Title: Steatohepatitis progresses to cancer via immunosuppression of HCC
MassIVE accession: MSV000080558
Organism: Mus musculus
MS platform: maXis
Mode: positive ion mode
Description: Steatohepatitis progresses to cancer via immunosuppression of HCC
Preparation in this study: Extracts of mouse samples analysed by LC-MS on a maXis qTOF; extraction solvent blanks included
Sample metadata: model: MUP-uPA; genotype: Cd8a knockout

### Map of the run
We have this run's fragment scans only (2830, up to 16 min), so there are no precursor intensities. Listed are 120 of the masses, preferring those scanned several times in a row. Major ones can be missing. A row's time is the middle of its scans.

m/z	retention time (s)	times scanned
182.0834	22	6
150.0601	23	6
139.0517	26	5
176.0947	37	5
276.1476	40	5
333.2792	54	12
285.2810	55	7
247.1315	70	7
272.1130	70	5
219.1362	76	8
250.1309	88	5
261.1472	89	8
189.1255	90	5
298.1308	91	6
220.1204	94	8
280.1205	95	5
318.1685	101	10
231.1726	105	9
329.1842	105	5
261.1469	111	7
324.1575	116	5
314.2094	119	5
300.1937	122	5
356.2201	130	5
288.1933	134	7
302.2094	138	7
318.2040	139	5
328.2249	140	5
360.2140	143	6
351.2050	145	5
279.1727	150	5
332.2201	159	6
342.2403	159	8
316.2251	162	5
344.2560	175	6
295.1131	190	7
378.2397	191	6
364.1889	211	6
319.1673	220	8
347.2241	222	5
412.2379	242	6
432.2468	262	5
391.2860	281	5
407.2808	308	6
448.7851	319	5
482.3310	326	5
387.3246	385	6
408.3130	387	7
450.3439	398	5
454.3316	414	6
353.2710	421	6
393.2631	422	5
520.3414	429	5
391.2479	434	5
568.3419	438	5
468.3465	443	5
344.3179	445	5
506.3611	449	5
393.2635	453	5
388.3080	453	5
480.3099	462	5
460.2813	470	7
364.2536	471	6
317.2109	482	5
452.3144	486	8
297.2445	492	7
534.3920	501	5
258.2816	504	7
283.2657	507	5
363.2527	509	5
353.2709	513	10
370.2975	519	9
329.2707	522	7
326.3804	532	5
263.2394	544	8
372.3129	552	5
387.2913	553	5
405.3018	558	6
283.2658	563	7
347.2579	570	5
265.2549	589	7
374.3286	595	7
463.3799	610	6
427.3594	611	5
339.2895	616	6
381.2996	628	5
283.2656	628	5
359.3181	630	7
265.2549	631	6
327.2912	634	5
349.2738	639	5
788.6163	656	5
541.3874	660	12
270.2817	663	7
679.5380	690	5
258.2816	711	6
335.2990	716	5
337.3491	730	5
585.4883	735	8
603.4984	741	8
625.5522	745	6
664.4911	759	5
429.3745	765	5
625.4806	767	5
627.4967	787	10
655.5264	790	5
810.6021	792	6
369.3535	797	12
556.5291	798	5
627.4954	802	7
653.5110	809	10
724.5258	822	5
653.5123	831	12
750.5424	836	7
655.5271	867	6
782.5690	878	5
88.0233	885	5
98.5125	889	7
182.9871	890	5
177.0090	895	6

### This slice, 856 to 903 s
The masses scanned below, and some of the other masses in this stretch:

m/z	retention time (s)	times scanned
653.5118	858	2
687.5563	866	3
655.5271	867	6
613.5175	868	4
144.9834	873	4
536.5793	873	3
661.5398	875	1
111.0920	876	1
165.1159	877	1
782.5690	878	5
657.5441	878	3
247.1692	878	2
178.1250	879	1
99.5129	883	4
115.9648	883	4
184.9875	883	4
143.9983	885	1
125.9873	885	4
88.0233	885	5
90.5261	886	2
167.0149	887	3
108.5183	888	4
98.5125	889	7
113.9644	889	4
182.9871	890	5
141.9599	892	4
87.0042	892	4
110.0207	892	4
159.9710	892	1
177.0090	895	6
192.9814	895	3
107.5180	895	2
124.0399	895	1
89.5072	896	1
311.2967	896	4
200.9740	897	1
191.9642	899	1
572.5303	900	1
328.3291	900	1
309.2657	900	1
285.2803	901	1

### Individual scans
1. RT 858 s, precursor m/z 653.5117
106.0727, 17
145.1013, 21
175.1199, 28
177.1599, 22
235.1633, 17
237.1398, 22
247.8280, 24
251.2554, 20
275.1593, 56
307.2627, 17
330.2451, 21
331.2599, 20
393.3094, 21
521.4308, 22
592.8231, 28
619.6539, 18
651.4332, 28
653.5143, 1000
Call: Ion formula probably C40H70NaO5+. Another ion of the same compound would help confirm this.

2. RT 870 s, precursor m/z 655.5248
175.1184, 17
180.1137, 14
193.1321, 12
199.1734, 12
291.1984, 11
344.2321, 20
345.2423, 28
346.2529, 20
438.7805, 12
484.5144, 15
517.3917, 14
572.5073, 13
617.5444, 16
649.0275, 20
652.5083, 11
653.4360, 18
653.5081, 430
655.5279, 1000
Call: Ion formula probably C40H72NaO5+. A better scan would help confirm this.

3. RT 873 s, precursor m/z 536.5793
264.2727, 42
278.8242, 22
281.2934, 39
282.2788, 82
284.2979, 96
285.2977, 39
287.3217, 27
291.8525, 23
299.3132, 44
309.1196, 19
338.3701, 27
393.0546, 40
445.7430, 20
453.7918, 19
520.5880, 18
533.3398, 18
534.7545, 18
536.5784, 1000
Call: Ion formula probably C36H74NO+.

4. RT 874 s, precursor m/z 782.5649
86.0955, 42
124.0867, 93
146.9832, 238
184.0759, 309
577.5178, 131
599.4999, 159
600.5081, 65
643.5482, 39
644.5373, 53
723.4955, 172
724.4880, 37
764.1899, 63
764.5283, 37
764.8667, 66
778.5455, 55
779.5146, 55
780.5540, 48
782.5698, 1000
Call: Ion formula probably C42H82NNaO8P+. Class: Glycerophospholipids.
Peak formulas, by exact mass: 86.0955 C5H12N+; 146.9832 C2H5NaO4P+; 600.5081 C33H72NNaO4P+ (loss of C9H10O4); 723.4955 C39H73NaO8P+ (loss of C3H9N); 724.4880 C38H72NNaO8P+ (loss of C4H10); 782.5698 C42H82NNaO8P+ precursor

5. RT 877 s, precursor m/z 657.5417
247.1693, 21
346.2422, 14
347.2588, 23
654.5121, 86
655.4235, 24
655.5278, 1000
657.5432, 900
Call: Ion formula C40H74NaO5+; adduct and structure open.

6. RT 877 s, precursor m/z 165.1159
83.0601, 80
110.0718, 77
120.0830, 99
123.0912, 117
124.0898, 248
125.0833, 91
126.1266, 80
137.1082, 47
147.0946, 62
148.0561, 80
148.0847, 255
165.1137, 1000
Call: Ion formula probably C8H13N4+.

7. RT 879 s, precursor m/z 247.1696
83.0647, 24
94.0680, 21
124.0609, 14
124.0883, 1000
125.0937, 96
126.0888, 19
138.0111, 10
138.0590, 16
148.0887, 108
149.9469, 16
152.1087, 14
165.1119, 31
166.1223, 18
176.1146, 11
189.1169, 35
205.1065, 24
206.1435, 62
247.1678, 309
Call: Ion formula C12H19N6+; adduct and structure open. A better scan would help confirm this.
Peak formulas, by exact mass: 124.0883 C6H10N3+ (loss of C6H9N3); 148.0887 C8H10N3+ (loss of C4H9N3); 247.1678 C12H19N6+ precursor

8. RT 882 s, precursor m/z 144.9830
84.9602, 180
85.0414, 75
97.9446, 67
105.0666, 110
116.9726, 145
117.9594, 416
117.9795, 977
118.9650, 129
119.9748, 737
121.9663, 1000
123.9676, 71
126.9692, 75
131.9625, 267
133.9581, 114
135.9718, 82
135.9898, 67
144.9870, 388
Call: Likely inorganic or metal-containing ion.

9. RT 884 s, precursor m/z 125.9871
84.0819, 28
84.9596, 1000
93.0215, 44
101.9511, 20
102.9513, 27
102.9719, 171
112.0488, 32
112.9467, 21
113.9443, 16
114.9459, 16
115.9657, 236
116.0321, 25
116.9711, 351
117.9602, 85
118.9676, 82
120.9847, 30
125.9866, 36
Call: Likely inorganic or metal-containing ion.

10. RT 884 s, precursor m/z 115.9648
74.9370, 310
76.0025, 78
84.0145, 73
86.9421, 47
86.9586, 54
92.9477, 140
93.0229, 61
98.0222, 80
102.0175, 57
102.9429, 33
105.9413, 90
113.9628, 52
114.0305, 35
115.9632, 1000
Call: Likely inorganic or metal-containing ion. A better scan would help confirm this.

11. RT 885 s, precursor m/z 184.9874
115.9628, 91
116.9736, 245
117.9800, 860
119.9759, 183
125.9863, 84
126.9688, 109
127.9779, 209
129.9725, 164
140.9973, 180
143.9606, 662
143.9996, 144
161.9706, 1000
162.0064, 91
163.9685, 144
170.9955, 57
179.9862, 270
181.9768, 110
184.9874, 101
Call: Likely inorganic or metal-containing ion.

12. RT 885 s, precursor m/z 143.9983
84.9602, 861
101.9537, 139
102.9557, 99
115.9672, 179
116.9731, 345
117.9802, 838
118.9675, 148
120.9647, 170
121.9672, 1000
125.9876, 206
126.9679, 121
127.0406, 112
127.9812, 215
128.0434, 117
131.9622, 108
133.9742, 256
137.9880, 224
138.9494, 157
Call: Likely inorganic or metal-containing ion.

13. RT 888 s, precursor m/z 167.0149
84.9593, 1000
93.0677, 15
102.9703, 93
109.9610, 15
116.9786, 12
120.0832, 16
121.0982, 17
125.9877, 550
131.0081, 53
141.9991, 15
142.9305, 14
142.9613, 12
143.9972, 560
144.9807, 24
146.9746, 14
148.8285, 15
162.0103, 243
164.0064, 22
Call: Probably not a sample metabolite as such: manganese adduct ion, MnC6H10NO+.

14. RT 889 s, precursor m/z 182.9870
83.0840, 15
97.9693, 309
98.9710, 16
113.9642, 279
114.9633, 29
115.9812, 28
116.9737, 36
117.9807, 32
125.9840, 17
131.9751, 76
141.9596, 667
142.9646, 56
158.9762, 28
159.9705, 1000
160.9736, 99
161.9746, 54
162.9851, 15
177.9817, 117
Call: Likely inorganic or metal-containing ion.

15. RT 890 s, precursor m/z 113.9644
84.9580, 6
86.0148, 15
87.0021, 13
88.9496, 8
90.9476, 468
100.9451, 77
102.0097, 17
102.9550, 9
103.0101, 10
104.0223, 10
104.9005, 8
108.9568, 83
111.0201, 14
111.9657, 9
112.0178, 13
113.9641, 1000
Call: Likely inorganic or metal-containing ion.

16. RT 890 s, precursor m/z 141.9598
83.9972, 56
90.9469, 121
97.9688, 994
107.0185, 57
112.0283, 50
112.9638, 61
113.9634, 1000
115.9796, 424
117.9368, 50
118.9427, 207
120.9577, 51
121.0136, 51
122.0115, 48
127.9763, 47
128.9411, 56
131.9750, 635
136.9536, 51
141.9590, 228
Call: Likely inorganic or metal-containing ion.

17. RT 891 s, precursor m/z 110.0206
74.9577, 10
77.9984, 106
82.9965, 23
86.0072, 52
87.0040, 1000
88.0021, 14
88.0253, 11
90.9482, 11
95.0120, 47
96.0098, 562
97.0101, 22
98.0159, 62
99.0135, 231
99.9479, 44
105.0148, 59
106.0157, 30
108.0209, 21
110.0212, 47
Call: Likely inorganic or metal-containing ion. A better scan would help confirm this.

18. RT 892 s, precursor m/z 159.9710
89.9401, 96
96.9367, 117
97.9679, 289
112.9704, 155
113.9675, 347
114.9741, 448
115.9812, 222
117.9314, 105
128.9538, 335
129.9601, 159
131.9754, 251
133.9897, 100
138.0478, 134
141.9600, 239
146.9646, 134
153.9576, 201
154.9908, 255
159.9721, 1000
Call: Likely inorganic or metal-containing ion.

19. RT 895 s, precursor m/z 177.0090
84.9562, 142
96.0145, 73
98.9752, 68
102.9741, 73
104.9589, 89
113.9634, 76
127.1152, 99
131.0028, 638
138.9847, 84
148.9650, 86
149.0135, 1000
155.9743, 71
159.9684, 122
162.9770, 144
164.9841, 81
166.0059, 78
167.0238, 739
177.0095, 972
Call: Likely metal adduct ion. A better scan would help confirm this.

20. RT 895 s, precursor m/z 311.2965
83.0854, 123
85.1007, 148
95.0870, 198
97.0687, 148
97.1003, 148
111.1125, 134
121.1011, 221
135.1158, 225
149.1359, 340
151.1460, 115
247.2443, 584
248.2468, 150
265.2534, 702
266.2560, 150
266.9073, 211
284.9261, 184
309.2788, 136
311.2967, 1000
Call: C20H39O2+; most likely C20H38O2 as [M+H]+. No structure assigned.

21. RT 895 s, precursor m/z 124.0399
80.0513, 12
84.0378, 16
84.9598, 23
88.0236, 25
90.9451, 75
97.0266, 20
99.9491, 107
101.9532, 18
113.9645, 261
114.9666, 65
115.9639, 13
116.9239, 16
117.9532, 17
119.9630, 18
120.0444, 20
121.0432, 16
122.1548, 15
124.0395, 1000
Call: Likely inorganic or metal-containing ion.

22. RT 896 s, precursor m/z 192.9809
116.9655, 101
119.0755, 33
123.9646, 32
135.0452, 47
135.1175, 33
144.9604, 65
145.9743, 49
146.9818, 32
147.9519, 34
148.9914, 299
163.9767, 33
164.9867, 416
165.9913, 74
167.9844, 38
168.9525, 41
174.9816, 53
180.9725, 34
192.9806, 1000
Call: Likely inorganic or metal-containing ion. A better scan would help confirm this.

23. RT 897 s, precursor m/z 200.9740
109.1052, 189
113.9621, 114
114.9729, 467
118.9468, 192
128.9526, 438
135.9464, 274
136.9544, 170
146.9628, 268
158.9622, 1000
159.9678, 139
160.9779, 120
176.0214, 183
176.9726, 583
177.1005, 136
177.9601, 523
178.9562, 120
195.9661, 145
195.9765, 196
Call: Likely inorganic or metal-containing ion.

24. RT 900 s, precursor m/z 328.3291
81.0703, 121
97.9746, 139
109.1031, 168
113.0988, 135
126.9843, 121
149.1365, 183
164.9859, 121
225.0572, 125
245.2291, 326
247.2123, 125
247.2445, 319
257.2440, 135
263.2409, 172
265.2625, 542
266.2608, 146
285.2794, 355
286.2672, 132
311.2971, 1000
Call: By mass alone: 109.1031 C8H13+, 81.0703 C6H9+. No formula scored well. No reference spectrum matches.

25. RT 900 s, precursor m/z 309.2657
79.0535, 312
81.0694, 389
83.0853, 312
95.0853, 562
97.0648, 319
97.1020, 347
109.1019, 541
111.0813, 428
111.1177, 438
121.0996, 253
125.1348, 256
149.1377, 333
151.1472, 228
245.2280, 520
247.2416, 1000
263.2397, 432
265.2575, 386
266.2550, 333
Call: By mass alone: 109.1019 C8H13+, 97.1020 C7H13+, 83.0853 C6H11+. No formula scored well. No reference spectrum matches.

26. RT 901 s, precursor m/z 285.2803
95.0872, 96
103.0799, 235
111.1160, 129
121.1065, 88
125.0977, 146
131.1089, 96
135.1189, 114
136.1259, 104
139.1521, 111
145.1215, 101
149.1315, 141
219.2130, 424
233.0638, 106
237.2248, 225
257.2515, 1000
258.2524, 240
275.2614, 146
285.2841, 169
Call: Ion formula C18H37O2+; adduct and structure open. A better scan would help confirm this. Much of the strong signal is not assigned to this ion.

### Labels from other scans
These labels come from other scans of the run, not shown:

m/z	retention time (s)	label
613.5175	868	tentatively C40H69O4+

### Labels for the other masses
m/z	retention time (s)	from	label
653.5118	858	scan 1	tentatively C40H70NaO5+
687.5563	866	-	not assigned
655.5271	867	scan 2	tentatively C40H72NaO5+
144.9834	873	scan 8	probably an inorganic or metal-containing ion
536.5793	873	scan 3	tentatively C36H74NO+
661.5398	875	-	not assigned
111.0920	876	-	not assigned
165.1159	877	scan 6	tentatively C8H13N4+
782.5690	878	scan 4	tentatively C42H82NNaO8P+
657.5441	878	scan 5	probably C40H74NaO5+
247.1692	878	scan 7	probably C12H19N6+
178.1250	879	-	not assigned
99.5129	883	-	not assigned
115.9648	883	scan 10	probably an inorganic or metal-containing ion
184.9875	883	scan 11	probably an inorganic or metal-containing ion
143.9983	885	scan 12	probably an inorganic or metal-containing ion
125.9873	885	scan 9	probably an inorganic or metal-containing ion
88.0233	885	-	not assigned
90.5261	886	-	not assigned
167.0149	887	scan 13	probably a manganese adduct ion
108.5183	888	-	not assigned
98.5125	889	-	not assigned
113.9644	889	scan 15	probably an inorganic or metal-containing ion
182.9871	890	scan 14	probably an inorganic or metal-containing ion
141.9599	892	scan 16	probably an inorganic or metal-containing ion
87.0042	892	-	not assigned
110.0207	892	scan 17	probably an inorganic or metal-containing ion
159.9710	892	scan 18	probably an inorganic or metal-containing ion
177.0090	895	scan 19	probably a metal adduct ion
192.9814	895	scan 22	probably an inorganic or metal-containing ion
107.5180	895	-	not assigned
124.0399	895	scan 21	probably an inorganic or metal-containing ion
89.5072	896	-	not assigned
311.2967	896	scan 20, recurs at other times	probably C20H38O2 [M+H]+ (perhaps background, or a peak's tail)
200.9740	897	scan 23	probably an inorganic or metal-containing ion
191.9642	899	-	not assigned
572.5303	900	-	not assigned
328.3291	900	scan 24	not assigned
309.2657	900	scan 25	not assigned
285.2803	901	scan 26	probably C18H37O2+ (the spectrum may be mixed)